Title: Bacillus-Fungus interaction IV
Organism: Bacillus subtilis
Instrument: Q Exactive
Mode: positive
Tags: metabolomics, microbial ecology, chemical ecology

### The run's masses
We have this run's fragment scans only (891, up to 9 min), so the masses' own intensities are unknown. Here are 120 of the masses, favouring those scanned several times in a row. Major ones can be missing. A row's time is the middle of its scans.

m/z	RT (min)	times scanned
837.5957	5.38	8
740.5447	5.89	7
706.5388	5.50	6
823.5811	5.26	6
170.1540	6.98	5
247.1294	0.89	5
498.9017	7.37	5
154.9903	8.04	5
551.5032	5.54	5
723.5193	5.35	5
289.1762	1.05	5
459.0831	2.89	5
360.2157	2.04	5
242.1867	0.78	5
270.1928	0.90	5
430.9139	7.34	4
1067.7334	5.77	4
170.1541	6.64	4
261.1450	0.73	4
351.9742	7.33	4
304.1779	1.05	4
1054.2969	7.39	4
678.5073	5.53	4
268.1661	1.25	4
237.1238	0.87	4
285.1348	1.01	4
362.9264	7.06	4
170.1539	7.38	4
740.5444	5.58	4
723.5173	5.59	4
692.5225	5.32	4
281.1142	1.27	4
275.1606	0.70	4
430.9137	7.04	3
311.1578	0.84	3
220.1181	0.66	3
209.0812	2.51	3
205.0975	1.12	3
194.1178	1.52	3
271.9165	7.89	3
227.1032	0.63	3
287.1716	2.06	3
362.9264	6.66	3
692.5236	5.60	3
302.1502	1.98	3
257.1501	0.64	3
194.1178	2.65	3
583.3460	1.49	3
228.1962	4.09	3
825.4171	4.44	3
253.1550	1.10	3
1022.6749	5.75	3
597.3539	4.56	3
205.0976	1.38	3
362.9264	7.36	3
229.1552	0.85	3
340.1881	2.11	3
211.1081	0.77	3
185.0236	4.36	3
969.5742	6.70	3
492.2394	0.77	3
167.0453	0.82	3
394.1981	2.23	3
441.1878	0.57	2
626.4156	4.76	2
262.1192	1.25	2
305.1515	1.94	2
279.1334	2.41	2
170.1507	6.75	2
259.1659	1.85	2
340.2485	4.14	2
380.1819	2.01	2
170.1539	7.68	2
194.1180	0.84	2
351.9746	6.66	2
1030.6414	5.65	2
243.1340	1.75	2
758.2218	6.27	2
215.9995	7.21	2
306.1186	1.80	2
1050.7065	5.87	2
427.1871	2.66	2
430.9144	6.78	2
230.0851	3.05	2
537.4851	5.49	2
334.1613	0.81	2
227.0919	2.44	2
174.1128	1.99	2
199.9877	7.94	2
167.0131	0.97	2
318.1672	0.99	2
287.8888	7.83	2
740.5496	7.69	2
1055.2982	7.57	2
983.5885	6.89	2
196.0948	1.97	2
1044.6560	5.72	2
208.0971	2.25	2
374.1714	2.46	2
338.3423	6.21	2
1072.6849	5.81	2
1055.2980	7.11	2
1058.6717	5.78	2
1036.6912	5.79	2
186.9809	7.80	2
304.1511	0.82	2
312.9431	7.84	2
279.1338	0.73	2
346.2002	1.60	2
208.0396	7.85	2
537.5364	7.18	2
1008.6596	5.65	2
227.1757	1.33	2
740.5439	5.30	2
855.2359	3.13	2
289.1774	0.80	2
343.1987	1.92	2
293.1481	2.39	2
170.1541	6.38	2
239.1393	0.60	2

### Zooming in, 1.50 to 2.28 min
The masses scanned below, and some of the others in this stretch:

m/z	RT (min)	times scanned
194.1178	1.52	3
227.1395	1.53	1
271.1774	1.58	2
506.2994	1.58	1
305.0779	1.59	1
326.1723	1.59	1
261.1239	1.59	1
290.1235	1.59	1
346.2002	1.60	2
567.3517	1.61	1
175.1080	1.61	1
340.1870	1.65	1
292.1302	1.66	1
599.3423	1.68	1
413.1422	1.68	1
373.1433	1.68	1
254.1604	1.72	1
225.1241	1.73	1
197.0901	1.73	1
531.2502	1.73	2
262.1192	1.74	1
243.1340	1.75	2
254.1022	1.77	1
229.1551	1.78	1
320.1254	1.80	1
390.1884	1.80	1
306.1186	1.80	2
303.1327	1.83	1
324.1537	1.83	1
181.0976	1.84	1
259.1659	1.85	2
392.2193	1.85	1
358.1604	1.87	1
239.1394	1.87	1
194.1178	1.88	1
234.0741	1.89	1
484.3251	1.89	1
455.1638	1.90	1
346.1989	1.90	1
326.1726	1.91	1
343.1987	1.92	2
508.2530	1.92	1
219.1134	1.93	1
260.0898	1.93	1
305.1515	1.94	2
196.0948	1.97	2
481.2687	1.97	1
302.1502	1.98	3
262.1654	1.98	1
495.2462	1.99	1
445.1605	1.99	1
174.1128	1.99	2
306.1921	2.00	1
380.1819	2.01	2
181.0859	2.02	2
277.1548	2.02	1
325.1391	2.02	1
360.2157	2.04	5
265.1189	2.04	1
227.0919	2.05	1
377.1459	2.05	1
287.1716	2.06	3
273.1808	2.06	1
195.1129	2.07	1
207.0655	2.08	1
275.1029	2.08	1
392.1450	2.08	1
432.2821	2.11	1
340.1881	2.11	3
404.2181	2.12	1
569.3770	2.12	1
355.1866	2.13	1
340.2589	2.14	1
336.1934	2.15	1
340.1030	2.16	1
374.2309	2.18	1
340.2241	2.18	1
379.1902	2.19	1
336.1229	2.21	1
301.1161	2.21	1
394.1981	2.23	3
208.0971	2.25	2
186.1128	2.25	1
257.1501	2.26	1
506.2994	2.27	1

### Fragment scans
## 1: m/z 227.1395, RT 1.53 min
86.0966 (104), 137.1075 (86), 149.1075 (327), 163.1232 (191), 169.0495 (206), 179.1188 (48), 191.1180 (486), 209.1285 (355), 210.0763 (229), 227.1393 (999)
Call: Ion C11H19N2O3+, likely [M+H]+ of C11H18N2O3; structure open. Likely class: Diazines.
Ranked candidates for C11H18N2O3 [M+H]+: Cc1nc(C)c(CC(O)C(O)CO)nc1C (in silico) 0.12 | something else 0.88
Fragment ions: m/z 86.0966 C5H12N+ | m/z 137.1075 C8H13N2+ loss of C3H6O3 | m/z 149.1075 C9H13N2+ loss of C2H6O3 | m/z 163.1232 C10H15N2+ loss of CH2O2 + H2O | m/z 179.1188 C10H15N2O+ loss of CH4O2 | m/z 191.1180 C11H15N2O+ loss of 2 H2O | m/z 209.1285 C11H17N2O2+ loss of H2O | m/z 227.1393 precursor

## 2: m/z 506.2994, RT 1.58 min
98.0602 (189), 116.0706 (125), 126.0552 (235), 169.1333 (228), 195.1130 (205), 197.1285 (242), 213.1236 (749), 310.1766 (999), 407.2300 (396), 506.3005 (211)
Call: Ion C25H40N5O6+, likely [M+H]+ of C25H39N5O6; structure open. Likely class: Polypeptides.
Ranked candidates for C25H39N5O6 [M+H]+: CC(C)C(N)C(=O)N1CCCC1C(=O)N1CCCC1C(=O)N1CCCC1C(=O)N1CCCC1C(=O)O (in silico) 0.20 | something else 0.80
Fragment ions: m/z 98.0602 C5H8NO+ | m/z 116.0706 C5H10NO2+ | m/z 126.0552 C6H8NO2+ | m/z 169.1333 C9H17N2O+ | m/z 195.1130 C10H15N2O2+ | m/z 197.1285 C10H17N2O2+ | m/z 213.1236 C10H17N2O3+ | m/z 310.1766 C15H24N3O4+ | m/z 407.2300 C20H31N4O5+ loss of C5H9NO | m/z 506.3005 precursor

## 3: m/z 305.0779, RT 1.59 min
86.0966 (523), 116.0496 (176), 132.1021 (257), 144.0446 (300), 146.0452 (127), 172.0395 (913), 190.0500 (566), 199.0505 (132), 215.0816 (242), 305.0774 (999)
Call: Ion C14H13N2O6+, likely [M+H]+ of C14H12N2O6; structure open. Likely class: Carboxylic acids and derivatives.
Ranked candidates for C14H12N2O6 [M+H]+: 2-(2-oxo-1,2-dihydroquinoline-4-carboxamido)succinic acid, O=C(O)CC(NC(=O)c1cc(O)nc2ccccc12)C(=O)O 0.17 | something else 0.83
Fragment ions: m/z 116.0496 C8H6N+ | m/z 144.0446 C9H6NO+ | m/z 146.0452 C5H8NO4+ | m/z 172.0395 C10H6NO2+ | m/z 190.0500 C10H8NO3+ | m/z 199.0505 C11H7N2O2+ | m/z 215.0816 C12H11N2O2+ loss of C2H2O4 | m/z 305.0774 precursor

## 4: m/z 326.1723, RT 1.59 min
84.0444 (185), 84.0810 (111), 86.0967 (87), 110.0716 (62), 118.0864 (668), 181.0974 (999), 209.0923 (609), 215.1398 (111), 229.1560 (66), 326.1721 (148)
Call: Ion C15H24N3O5+, likely [M+H]+ of C15H23N3O5; structure open.
Ranked candidates: CC(C)C(NC(=O)C1CCCN1C(=O)C1CCC(=O)N1)C(=O)O as [M+H]+ (in silico) 0.16 | Glu-Pro-Val, CC(C)C(NC(=O)C1CCCN1C(=O)C(N)CCC(=O)O)C(=O)O as [M+H-H2O]+ 0.08 | something else 0.76
Fragment ions: m/z 84.0444 C4H6NO+ | m/z 84.0810 C5H10N+ | m/z 86.0967 C5H12N+ | m/z 110.0716 C5H8N3+ | m/z 118.0864 C5H12NO2+ | m/z 181.0974 C9H13N2O2+ | m/z 209.0923 C10H13N2O3+ | m/z 215.1398 C10H19N2O3+ | m/z 326.1721 precursor

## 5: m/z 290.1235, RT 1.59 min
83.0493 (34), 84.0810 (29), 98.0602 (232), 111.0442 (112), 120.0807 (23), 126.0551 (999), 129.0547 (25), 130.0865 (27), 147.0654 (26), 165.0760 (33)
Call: Ion formula probably C12H20NO7+.
Fragment ions: m/z 98.0602 C5H8NO+ | m/z 111.0442 C6H7O2+ | m/z 126.0551 C6H8NO2+

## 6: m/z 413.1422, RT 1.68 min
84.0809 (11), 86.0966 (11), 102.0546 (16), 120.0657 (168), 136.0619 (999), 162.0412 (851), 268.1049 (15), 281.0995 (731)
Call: N6-Threonylcarbamoyladenosine, C15H20N6O8, [M+H]+, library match (level 2). SMILES CC(O)C(NC(=O)Nc1ncnc2c1ncn2C1OC(CO)C(O)C1O)C(=O)O. Belongs to Nucleosides, nucleotides, and analogues > Purine nucleosides.
Fragment ions: m/z 102.0546 C4H8NO2+ | m/z 120.0657 C4H10NO3+ from *NC(C(=O)O)C(C)O | m/z 136.0619 C5H6N5+ protonated adenine | m/z 162.0412 C6H4N5O+ | m/z 281.0995 C10H13N6O4+ from *n1cnc2c(NC(=O)NC(C(=O)O)C(C)O)ncnc21

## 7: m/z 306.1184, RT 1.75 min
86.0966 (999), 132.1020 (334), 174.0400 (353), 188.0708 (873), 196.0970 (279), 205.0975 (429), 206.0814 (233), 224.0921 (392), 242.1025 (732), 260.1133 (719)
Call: Ion formula C12H20NO8+; adduct and structure open. Likely class: Carboxylic acids and derivatives.
Fragment ions: m/z 86.0966 C5H12N+ | m/z 132.1020 C6H14NO2+ | m/z 174.0400 C6H8NO5+ | m/z 188.0708 C11H10NO2+ | m/z 196.0970 C10H14NO3+ | m/z 206.0814 C11H12NO3+ | m/z 224.0921 C11H14NO4+ | m/z 242.1025 C11H16NO5+ loss of CH2O2 + H2O | m/z 260.1133 C11H18NO6+ loss of CH2O2

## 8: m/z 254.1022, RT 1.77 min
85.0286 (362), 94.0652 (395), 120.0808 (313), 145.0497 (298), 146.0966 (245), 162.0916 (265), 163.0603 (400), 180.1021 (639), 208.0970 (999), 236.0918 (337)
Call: Ion C12H16NO5+, likely [M+H]+ of C12H15NO5; structure open.
Ranked candidates for C12H15NO5 [M+H]+: O=Cc1ccc(CO)n1CCCCC(=O)C(=O)O (in silico) 0.07 | 2-(2-formylpyrrol-1-yl)heptanedioic acid, O=Cc1cccn1C(CCCCC(=O)O)C(=O)O 0.04 | something else 0.89
Fragment ions: m/z 85.0286 C4H5O2+ | m/z 94.0652 C6H8N+ | m/z 120.0808 C8H10N+ | m/z 145.0497 C6H9O4+ | m/z 146.0966 C10H12N+ | m/z 162.0916 C10H12NO+ loss of C2H4O4 | m/z 163.0603 C6H11O5+ loss of C6H5N | m/z 180.1021 C10H14NO2+ loss of C2H2O3 | m/z 208.0970 C11H14NO3+ loss of CH2O2 | m/z 236.0918 C12H14NO4+ loss of H2O

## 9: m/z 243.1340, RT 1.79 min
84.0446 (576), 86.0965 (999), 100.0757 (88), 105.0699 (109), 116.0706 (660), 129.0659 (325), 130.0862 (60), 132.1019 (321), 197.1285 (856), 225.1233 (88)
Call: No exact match. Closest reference: Pyroglutamylvaline, CC(C)C(NC(=O)C1CCC(=O)N1)C(=O)O ([M+H]+ 229.1183), shifted by +14.0157 (+CH2). 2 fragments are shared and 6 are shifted. Likely C11H18N2O4, observed as [M+H]+. Likely change: one more CH2 (methylated form or homolog). The link is tentative.
Fragment ions: m/z 84.0446 C4H6NO+ | m/z 86.0965 C5H12N+ | m/z 100.0757 C5H10NO+ | m/z 116.0706 C5H10NO2+ | m/z 129.0659 C5H9N2O2+ | m/z 130.0862 C6H12NO2+ | m/z 132.1019 C6H14NO2+ | m/z 197.1285 C10H17N2O2+ loss of CH2O2 | m/z 225.1233 C11H17N2O3+ loss of H2O

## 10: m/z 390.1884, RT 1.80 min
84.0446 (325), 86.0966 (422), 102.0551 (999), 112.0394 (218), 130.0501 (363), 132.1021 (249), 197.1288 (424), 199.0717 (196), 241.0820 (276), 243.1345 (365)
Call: Ion C16H28N3O8+, likely [M+H]+ of C16H27N3O8; structure open.
Fragment ions: m/z 84.0446 C4H6NO+ | m/z 86.0966 C5H12N+ | m/z 102.0551 C4H8NO2+ | m/z 112.0394 C5H6NO2+ | m/z 130.0501 C5H8NO3+ | m/z 132.1021 C6H14NO2+ | m/z 197.1288 C10H17N2O2+ | m/z 199.0717 C8H11N2O4+ | m/z 241.0820 C10H13N2O5+ | m/z 243.1345 C11H19N2O4+

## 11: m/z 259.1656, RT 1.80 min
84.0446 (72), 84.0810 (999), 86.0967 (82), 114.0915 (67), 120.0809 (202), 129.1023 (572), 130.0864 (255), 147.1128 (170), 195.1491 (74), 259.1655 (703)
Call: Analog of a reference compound (CCCC=CC(=O)NC(CCCCN)C(=O)O); mass difference +15.9949, +O. 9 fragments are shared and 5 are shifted. Likely C12H22N2O4, observed as [M+H]+. Most simply an extra oxygen (hydroxylated or oxidized form), position undetermined. The formula is firmer than the structure.
Fragment ions: m/z 84.0446 C4H6NO+ | m/z 84.0810 C5H10N+ | m/z 86.0967 C5H12N+ | m/z 114.0915 C6H12NO+ | m/z 129.1023 C6H13N2O+ | m/z 130.0864 C6H12NO2+ | m/z 147.1128 C6H15N2O2+ | m/z 259.1655 precursor

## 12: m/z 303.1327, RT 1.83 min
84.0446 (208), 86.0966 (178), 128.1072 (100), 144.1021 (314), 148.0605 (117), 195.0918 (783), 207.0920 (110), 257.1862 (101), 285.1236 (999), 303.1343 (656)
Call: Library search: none. Formula: undetermined. Small ions: 144.1021 C7H14NO2+, 128.1072 C7H14NO+, 86.0966 C5H12N+, 84.0446 C4H6NO+. Possible markers: 86.0966 (leucine or isoleucine immonium), 84.0446 (glutamate or glutamine fragment).

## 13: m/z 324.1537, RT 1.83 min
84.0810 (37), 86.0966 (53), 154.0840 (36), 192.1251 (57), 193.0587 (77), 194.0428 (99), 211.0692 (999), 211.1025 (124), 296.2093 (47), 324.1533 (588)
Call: Ion C13H23N3NaO5+, likely [M+Na]+ of C13H23N3O5; structure open. Likely class: Carboxylic acids and derivatives.
Fragment ions: m/z 86.0966 C5H12N+ | m/z 193.0587 C7H10N2NaO3+ | m/z 194.0428 C7H9NNaO4+ | m/z 211.0692 C7H12N2NaO4+ | m/z 324.1533 precursor

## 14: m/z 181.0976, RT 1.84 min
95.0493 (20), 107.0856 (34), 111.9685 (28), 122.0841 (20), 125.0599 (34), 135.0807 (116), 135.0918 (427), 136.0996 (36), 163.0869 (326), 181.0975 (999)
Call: Ion formula C9H13N2O2+; adduct and structure open. Possibly formed in the source.
Fragment ions: m/z 95.0493 C6H7O+ loss of C3H6N2O | m/z 107.0856 C8H11+ loss of CH2N2O2 | m/z 125.0599 C7H9O2+ loss of C2H4N2 | m/z 135.0918 C8H11N2+ loss of CH2O2 | m/z 163.0869 C9H11N2O+ loss of H2O | m/z 181.0975 precursor

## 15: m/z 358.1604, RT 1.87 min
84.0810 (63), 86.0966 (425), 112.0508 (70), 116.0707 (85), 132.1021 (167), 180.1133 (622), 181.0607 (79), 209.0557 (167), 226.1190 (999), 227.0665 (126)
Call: Ion C15H24N3O7+, likely [M+H]+ of C15H23N3O7; structure open.
Fragment ions: m/z 84.0810 C5H10N+ | m/z 86.0966 C5H12N+ | m/z 112.0508 C4H6N3O+ | m/z 116.0707 C5H10NO2+ | m/z 132.1021 C6H14NO2+ | m/z 180.1133 C9H14N3O+ | m/z 181.0607 C8H9N2O3+ | m/z 209.0557 C9H9N2O4+ | m/z 226.1190 C10H16N3O3+ | m/z 227.0665 C9H11N2O5+

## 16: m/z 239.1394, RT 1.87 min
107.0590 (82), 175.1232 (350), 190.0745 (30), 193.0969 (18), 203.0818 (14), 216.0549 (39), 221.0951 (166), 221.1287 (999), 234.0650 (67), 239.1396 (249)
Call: Ion C12H19N2O3+, likely [M+H]+ of C12H18N2O3; structure open. Likely class: Carboxylic acids and derivatives.
Fragment ions: m/z 175.1232 C11H15N2+ loss of CH2O2 + H2O | m/z 221.1287 C12H17N2O2+ loss of H2O | m/z 239.1396 precursor

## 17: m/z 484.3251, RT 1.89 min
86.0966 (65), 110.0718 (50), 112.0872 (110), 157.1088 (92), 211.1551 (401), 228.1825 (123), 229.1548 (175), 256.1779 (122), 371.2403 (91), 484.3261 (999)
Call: Ion C22H42N7O5+, likely [M+H]+ of C22H41N7O5; structure open.
Ranked candidates for C22H41N7O5 [M+H]+: CCC(C)C(NC(=O)C1CCCN1C(=O)C(NC(=O)C(N)CCCNC(=N)N)C(C)C)C(=O)O (in silico) 0.08 | CC(C)CC(NC(=O)C1CCCN1C(=O)C(NC(=O)C(N)CCCNC(=N)N)C(C)C)C(=O)O (in silico) 0.07 | something else 0.85
Fragment ions: m/z 86.0966 C5H12N+ | m/z 110.0718 C5H8N3+ | m/z 112.0872 C5H10N3+ | m/z 157.1088 C6H13N4O+ | m/z 211.1551 C10H19N4O+ | m/z 228.1825 C10H22N5O+ | m/z 229.1548 C11H21N2O3+ | m/z 256.1779 C11H22N5O2+ | m/z 371.2403 C16H31N6O4+ | m/z 484.3261 precursor

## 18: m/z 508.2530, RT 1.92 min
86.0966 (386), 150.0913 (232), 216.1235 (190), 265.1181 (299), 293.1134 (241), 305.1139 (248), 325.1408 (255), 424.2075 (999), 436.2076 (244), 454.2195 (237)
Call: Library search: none. Formula: undetermined. Small ions: 150.0913 C9H12NO+, 86.0966 C5H12N+. Possible markers: 86.0966 (leucine or isoleucine immonium).

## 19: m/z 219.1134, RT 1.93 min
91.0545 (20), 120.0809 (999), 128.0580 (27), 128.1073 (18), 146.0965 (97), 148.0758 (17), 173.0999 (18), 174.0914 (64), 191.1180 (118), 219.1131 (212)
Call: Ion formula C12H15N2O2+; adduct and structure open. Likely class: Carboxylic acids and derivatives.
Fragment ions: m/z 120.0809 C8H10N+ loss of C4H5NO2 | m/z 146.0965 C10H12N+ loss of C2H3NO2 | m/z 174.0914 C11H12NO+ loss of CH3NO | m/z 191.1180 C11H15N2O+ loss of CO | m/z 219.1131 precursor

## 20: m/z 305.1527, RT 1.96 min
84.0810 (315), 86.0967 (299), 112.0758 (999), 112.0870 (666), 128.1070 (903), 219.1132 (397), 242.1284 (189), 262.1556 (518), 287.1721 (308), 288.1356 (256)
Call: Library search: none. Formula: undetermined. Small ions: 128.1070 C7H14NO+, 112.0870 C5H10N3+, 112.0758 C6H10NO+, 86.0967 C5H12N+, 84.0810 C5H10N+. Possible markers: 86.0967 (leucine or isoleucine immonium), 84.0810 (lysine or pipecolate immonium).

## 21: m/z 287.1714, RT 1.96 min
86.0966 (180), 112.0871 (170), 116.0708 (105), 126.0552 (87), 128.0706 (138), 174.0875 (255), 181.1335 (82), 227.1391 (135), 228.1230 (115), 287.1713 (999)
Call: Ion formula probably C12H23N4O4+. Likely class: Carboxylic acids and derivatives. This scan alone may not settle the call.
Fragment ions: m/z 86.0966 C5H12N+ | m/z 112.0871 C5H10N3+ | m/z 116.0708 C5H10NO2+ | m/z 126.0552 C6H8NO2+ | m/z 128.0706 C6H10NO2+ | m/z 174.0875 C6H12N3O3+ | m/z 181.1335 C10H17N2O+ | m/z 227.1391 C11H19N2O3+ loss of CH4N2O | m/z 228.1230 C11H18NO4+ loss of CH5N3 | m/z 287.1713 precursor

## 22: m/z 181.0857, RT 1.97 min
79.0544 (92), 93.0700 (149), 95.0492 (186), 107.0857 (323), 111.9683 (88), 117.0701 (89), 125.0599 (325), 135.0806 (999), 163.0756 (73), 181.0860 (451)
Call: Ion formula C10H13O3+; adduct and structure open.
Fragment ions: m/z 79.0544 C6H7+ | m/z 93.0700 C7H9+ loss of C3H4O3 | m/z 95.0492 C6H7O+ loss of C4H6O2 | m/z 107.0857 C8H11+ loss of C2H2O3 | m/z 117.0701 C9H9+ loss of CH2O2 + H2O | m/z 125.0599 C7H9O2+ loss of C3H4O | m/z 135.0806 C9H11O+ loss of CH2O2 | m/z 163.0756 C10H11O2+ loss of H2O | m/z 181.0860 precursor

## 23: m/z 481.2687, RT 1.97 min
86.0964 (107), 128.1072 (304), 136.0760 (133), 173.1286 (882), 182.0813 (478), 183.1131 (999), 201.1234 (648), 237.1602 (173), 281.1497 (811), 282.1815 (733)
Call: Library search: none. Formula: undetermined. Small ions: 173.1286 C8H17N2O2+, 136.0760 C8H10NO+, 128.1072 C7H14NO+, 86.0964 C5H12N+.

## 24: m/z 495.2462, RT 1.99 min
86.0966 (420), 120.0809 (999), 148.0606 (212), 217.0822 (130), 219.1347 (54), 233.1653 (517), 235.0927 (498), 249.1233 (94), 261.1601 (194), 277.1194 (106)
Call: Ion formula probably C23H35N4O8+. This scan alone may not settle the call.
Fragment ions: m/z 86.0966 C5H12N+ | m/z 120.0809 C8H10N+ | m/z 148.0606 C5H10NO4+ | m/z 217.0822 C8H13N2O5+ | m/z 219.1347 C9H19N2O4+ | m/z 233.1653 C14H21N2O+ | m/z 235.0927 C8H15N2O6+ | m/z 249.1233 C13H17N2O3+ | m/z 261.1601 C15H21N2O2+ | m/z 277.1194 C14H17N2O4+

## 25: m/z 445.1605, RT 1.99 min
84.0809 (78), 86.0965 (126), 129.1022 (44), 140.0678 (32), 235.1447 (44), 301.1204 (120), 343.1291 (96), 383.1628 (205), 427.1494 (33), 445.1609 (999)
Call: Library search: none. Formula: undetermined. Neutral losses: H2O to 427.1494. Small ions: 129.1022 C6H13N2O+, 86.0965 C5H12N+, 84.0809 C5H10N+. Possible markers: 86.0965 (leucine or isoleucine immonium), 84.0809 (lysine or pipecolate immonium).

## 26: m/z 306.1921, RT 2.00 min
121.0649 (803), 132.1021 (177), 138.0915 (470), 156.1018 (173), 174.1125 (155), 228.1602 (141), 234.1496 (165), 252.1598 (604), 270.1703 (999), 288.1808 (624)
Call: Ion C14H28NO6+, likely [M+H]+ of C14H27NO6; structure open.
Fragment ions: m/z 121.0649 C8H9O+ | m/z 132.1021 C6H14NO2+ | m/z 138.0915 C8H12NO+ | m/z 156.1018 C8H14NO2+ | m/z 174.1125 C8H16NO3+ | m/z 228.1602 C12H22NO3+ loss of C2H6O3 | m/z 234.1496 C14H20NO2+ | m/z 252.1598 C14H22NO3+ loss of 3 H2O | m/z 270.1703 C14H24NO4+ loss of 2 H2O | m/z 288.1808 C14H26NO5+ loss of H2O

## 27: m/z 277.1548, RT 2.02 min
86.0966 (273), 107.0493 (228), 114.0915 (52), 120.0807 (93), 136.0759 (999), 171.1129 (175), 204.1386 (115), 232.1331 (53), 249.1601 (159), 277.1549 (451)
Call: Neutral formula C15H20N2O3 ([M+H]+); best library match Cyclo(Tyr-Leu), SMILES CC(C)CC1NC(=O)C(Cc2ccc(O)cc2)NC1=O. A positional isomer or stereoisomer could give the same spectrum. Belongs to Organic acids and derivatives / Carboxylic acids and derivatives.
Fragment ions: m/z 86.0966 C5H12N+ | m/z 107.0493 C7H7O+ | m/z 114.0915 C6H12NO+ | m/z 136.0759 C8H10NO+ | m/z 171.1129 C8H15N2O2+ | m/z 204.1386 C13H18NO+ loss of C2H3NO2 | m/z 232.1331 C14H18NO2+ loss of CH3NO | m/z 249.1601 C14H21N2O2+ loss of CO | m/z 277.1549 precursor

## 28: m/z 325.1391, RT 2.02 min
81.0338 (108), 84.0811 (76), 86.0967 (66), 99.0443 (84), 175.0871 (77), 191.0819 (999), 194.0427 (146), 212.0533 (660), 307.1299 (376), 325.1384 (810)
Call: Ion formula probably C15H21N2O6+. The call may need more than this one scan.
Ranked candidates for C15H20N2O6 [M+H]+: Quinoxalinedione + 2Methyl +, Cc1cc2[nH]c(=O)c(=O)n(CC(O)C(O)C(O)CO)c2cc1C 0.40 | something else 0.60
Fragment ions: m/z 81.0338 C5H5O+ | m/z 84.0811 C5H10N+ | m/z 86.0967 C5H12N+ | m/z 99.0443 C5H7O2+ | m/z 175.0871 C10H11N2O+ | m/z 191.0819 C10H11N2O2+ | m/z 307.1299 C15H19N2O5+ loss of H2O | m/z 325.1384 precursor

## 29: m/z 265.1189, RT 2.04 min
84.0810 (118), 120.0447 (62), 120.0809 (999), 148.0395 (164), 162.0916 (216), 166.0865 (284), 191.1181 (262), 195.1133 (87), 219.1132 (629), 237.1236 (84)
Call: Ion C13H17N2O4+, likely [M+H]+ of C13H16N2O4; structure open. Likely class: Carboxylic acids and derivatives.
Ranked candidates for C13H16N2O4 [M+H]+: 2-[(2-acetamidoacetyl)amino]-3-phenylpropanoic acid, CC(=O)NCC(=O)NC(Cc1ccccc1)C(=O)O 0.18 | something else 0.82
Fragment ions: m/z 84.0810 C5H10N+ | m/z 120.0447 C7H6NO+ | m/z 120.0809 C8H10N+ | m/z 148.0395 C8H6NO2+ | m/z 162.0916 C10H12NO+ | m/z 166.0865 C9H12NO2+ loss of C4H5NO2 | m/z 191.1181 C11H15N2O+ loss of C2H2O3 | m/z 195.1133 C10H15N2O2+ loss of C3H2O2 | m/z 219.1132 C12H15N2O2+ loss of CH2O2 | m/z 237.1236 C12H17N2O3+ loss of CO

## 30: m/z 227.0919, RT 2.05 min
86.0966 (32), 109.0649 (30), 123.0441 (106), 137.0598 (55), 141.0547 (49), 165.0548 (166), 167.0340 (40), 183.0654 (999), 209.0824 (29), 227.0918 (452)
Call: Ion C11H15O5+, likely [M+H]+ of C11H14O5; structure open.
Ranked candidates for C11H14O5 [M+H]+: pyrenocine B, COc1cc(=O)oc(C)c1C(=O)CC(C)O 0.28 | Isochlamydosporol, COc1cc(=O)oc2c1C(O)OC(C)C2C 0.09 | something else 0.63
Fragment ions: m/z 123.0441 C7H7O2+ | m/z 137.0598 C8H9O2+ loss of C3H6O3 | m/z 141.0547 C7H9O3+ loss of C4H6O2 | m/z 165.0548 C9H9O3+ loss of C2H6O2 | m/z 183.0654 C9H11O4+ loss of C2H4O | m/z 227.0918 precursor

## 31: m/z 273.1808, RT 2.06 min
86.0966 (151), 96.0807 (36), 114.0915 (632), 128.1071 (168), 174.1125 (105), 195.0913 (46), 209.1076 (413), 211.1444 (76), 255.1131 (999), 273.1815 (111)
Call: Ion C13H25N2O4+, likely [M+H]+ of C13H24N2O4; structure open.

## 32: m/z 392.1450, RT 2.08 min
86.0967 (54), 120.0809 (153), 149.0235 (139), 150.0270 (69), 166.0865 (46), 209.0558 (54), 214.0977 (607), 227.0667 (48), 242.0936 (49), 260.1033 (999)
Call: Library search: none. Formula candidates: C18H22N3O7+, score 0.21. Neutral losses: C5H8O4 to 260.1033. Small ions: 120.0809 C8H10N+, 86.0967 C5H12N+. Possible markers: 120.0809 (phenylalanine immonium).

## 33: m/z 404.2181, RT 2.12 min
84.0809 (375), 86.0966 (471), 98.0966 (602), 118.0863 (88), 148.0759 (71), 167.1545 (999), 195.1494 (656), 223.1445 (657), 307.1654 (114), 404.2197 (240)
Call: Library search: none. Formula candidates: C21H30N3O5+, score 0.60. Top candidate: [M+H]+ of C21H29N3O5. If C21H30N3O5+: peaks explained: 307.1654 C16H23N2O4+, 223.1445 C12H19N2O2+, 195.1494 C11H19N2O+, 167.1545 C10H19N2+, 148.0759 C9H10NO+, 118.0863 C5H12NO2+, 98.0966 C6H12N+, 86.0966 C5H12N+, 84.0809 C5H10N+.

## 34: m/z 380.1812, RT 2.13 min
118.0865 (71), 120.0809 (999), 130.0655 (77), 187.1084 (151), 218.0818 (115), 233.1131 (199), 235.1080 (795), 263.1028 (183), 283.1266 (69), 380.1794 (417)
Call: Tentatively Phe-Asp-Val, CC(C)C(NC(=O)C(CC(=O)O)NC(=O)C(N)Cc1ccccc1)C(=O)O or a related isomer (C18H25N3O6, [M+H]+).
Fragment ions: m/z 118.0865 C5H12NO2+ | m/z 120.0809 C8H10N+ | m/z 130.0655 C9H8N+ | m/z 187.1084 C8H15N2O3+ | m/z 218.0818 C12H12NO3+ | m/z 233.1131 C9H17N2O5+ | m/z 235.1080 C12H15N2O3+ | m/z 263.1028 C13H15N2O4+ | m/z 380.1794 precursor

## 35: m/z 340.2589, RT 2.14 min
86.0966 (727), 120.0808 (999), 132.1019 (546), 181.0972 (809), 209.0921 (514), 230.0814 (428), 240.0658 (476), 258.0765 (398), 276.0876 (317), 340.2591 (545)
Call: Ion formula probably C18H34N3O3+. This scan alone may not settle the call.
Ranked candidates for C18H33N3O3 [M+H]+: O=C1CCCCCNC(=O)CCCCCNC(=O)CCCCCN1 0.33 | something else 0.67
Fragment ions: m/z 86.0966 C5H12N+ | m/z 120.0808 C8H10N+ | m/z 132.1019 C6H14NO2+ | m/z 181.0972 C9H13N2O2+ | m/z 340.2591 precursor

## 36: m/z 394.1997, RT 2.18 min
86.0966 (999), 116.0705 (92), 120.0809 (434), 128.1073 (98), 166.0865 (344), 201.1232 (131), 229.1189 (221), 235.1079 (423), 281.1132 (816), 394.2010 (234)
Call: Tentatively Leu-Asp-Phe, CC(C)CC(N)C(=O)NC(CC(=O)O)C(=O)NC(Cc1ccccc1)C(=O)O or a related isomer (C19H27N3O6, [M+H]+).
Fragment ions: m/z 86.0966 C5H12N+ | m/z 116.0705 C5H10NO2+ | m/z 120.0809 C8H10N+ | m/z 128.1073 C7H14NO+ | m/z 166.0865 C9H12NO2+ | m/z 201.1232 C9H17N2O3+ | m/z 229.1189 C10H17N2O4+ | m/z 235.1079 C12H15N2O3+ | m/z 281.1132 C13H17N2O5+ | m/z 394.2010 precursor

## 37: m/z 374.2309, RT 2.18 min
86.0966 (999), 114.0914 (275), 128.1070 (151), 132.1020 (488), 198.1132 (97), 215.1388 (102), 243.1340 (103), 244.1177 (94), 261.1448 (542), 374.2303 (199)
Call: Ion C17H32N3O6+, likely [M+H]+ of C17H31N3O6; structure open. Likely class: Carboxylic acids and derivatives.
Ranked candidates for C17H31N3O6 [M+H]+: CC(C)CC(N)C(=O)NC(CCC(=O)NC(CC(C)C)C(=O)O)C(=O)O (in silico) 0.09 | CCC(C)C(N)C(=O)NC(CCC(=O)NC(CC(C)C)C(=O)O)C(=O)O (in silico) 0.03 | something else 0.88
Fragment ions: m/z 86.0966 C5H12N+ | m/z 114.0914 C6H12NO+ | m/z 128.1070 C7H14NO+ | m/z 132.1020 C6H14NO2+ | m/z 198.1132 C10H16NO3+ | m/z 215.1388 C10H19N2O3+ | m/z 243.1340 C11H19N2O4+ | m/z 244.1177 C11H18NO5+ | m/z 261.1448 C11H21N2O5+ | m/z 374.2303 precursor

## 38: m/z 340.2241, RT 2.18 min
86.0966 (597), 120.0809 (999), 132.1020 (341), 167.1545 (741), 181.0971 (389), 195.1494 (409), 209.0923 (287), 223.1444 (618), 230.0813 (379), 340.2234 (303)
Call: Ion C17H30N3O4+, likely [M+H]+ of C17H29N3O4; structure open.
Fragment ions: m/z 86.0966 C5H12N+ | m/z 120.0809 C8H10N+ | m/z 132.1020 C6H14NO2+ | m/z 167.1545 C10H19N2+ | m/z 181.0971 C9H13N2O2+ | m/z 195.1494 C11H19N2O+ | m/z 209.0923 C10H13N2O3+ | m/z 223.1444 C12H19N2O2+ | m/z 340.2234 precursor

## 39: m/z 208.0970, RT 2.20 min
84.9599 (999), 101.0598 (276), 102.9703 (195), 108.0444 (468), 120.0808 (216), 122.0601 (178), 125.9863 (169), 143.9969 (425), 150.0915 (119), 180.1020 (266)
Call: Likely calcium adduct ion: CaC5H18N3O3+.

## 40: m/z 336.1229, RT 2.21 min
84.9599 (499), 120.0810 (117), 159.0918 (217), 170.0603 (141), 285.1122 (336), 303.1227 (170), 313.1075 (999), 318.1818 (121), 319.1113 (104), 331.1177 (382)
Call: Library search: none. Formula: undetermined. Small ions: 159.0918 C10H11N2+, 120.0810 C8H10N+. Possible markers: 159.0918 (tryptophan immonium).

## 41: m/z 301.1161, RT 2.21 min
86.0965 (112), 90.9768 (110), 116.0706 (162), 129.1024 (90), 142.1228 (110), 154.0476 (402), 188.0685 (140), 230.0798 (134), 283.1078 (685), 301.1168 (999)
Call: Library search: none. Formula: undetermined. Small ions: 142.1228 C8H16NO+, 129.1024 C6H13N2O+, 116.0706 C5H10NO2+, 86.0965 C5H12N+. Possible markers: 86.0965 (leucine or isoleucine immonium).

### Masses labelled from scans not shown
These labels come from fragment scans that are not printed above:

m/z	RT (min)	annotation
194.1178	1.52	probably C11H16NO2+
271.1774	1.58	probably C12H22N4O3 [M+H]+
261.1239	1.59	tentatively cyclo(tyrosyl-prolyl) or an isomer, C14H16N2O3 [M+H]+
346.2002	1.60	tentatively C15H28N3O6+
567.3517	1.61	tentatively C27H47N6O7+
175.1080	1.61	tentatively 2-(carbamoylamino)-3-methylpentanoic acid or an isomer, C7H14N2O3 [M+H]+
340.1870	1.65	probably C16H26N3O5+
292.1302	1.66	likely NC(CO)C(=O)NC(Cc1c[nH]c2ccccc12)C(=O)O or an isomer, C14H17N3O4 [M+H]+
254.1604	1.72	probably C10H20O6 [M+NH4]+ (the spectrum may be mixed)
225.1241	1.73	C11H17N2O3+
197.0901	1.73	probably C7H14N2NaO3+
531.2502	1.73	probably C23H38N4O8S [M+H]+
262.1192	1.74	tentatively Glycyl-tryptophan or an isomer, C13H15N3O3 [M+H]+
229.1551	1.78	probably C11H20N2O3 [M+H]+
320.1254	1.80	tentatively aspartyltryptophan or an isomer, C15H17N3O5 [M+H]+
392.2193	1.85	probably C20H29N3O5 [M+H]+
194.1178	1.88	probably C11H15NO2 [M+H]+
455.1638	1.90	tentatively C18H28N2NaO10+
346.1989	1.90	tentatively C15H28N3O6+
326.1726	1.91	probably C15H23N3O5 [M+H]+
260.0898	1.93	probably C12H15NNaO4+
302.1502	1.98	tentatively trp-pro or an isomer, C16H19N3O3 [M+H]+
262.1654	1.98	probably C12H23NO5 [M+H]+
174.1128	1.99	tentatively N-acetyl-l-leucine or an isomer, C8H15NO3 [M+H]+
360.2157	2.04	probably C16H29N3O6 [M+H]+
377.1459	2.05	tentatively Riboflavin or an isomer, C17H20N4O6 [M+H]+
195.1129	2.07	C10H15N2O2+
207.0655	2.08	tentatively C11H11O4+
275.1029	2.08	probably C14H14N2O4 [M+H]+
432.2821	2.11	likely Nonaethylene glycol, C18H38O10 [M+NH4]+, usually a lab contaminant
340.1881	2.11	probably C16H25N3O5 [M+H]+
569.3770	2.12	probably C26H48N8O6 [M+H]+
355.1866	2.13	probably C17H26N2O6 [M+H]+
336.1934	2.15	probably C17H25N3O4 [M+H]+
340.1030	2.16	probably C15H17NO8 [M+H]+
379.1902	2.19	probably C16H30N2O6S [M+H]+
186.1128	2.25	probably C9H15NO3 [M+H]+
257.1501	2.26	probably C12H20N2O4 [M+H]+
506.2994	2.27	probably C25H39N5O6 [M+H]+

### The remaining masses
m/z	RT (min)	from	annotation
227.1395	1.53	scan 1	probably C11H18N2O3 [M+H]+
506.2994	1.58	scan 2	probably C25H39N5O6 [M+H]+
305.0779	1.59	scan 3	probably C14H12N2O6 [M+H]+
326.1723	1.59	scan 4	probably C15H23N3O5 [M+H]+
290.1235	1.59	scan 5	tentatively C12H20NO7+
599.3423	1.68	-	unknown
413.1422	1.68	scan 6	putatively N6-Threonylcarbamoyladenosine, C15H20N6O8 [M+H]+
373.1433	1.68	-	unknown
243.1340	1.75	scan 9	probably C11H18N2O4 [M+H]+
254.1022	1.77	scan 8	probably C12H15NO5 [M+H]+
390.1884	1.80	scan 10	probably C16H27N3O8 [M+H]+
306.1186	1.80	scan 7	C12H20NO8+
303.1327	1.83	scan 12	unknown
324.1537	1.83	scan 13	probably C13H23N3O5 [M+Na]+
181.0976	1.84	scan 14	C9H13N2O2+
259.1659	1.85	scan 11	probably C12H22N2O4 [M+H]+
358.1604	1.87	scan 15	probably C15H23N3O7 [M+H]+
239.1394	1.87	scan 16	probably C12H18N2O3 [M+H]+
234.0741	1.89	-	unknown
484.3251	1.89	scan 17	probably C22H41N7O5 [M+H]+
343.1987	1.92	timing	probably [M+NH4]+ of the molecule that gives 326.1726 (C15H23N3O5)
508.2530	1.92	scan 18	unknown
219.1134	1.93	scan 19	C12H15N2O2+
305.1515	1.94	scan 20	unknown
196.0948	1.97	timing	probably [M+Na]+ of the molecule that gives 174.1128 (tentatively N-acetyl-l-leucine or an isomer)
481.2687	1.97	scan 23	unknown
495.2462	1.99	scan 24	tentatively C23H35N4O8+
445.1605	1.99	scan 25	unknown
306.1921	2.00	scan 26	probably C14H27NO6 [M+H]+
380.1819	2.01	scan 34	tentatively Phe-Asp-Val or an isomer, C18H25N3O6 [M+H]+
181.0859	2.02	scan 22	C10H13O3+
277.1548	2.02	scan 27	putatively Cyclo(Tyr-Leu) or an isomer, C15H20N2O3 [M+H]+
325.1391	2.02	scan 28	tentatively C15H21N2O6+
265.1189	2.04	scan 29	probably C13H16N2O4 [M+H]+
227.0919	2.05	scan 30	probably C11H14O5 [M+H]+
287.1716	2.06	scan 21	tentatively C12H23N4O4+
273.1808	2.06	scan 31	probably C13H24N2O4 [M+H]+
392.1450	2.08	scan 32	unknown
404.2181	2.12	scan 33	unknown
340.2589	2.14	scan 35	tentatively C18H34N3O3+
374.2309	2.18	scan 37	probably C17H31N3O6 [M+H]+
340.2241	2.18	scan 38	probably C17H29N3O4 [M+H]+
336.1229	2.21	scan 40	unknown
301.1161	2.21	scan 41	unknown
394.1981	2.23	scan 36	tentatively Leu-Asp-Phe or an isomer, C19H27N3O6 [M+H]+
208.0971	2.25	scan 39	probably a calcium adduct ion

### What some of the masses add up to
- At 1.91 min, 2 masses probably come from one molecule, C15H23N3O5: 326.1726 [M+H]+ and 343.1987 [M+NH4]+.
- At 1.99 min, 2 masses probably come from one molecule, tentatively N-acetyl-l-leucine or an isomer (C8H15NO3): 174.1128 [M+H]+ and 196.0948 [M+Na]+.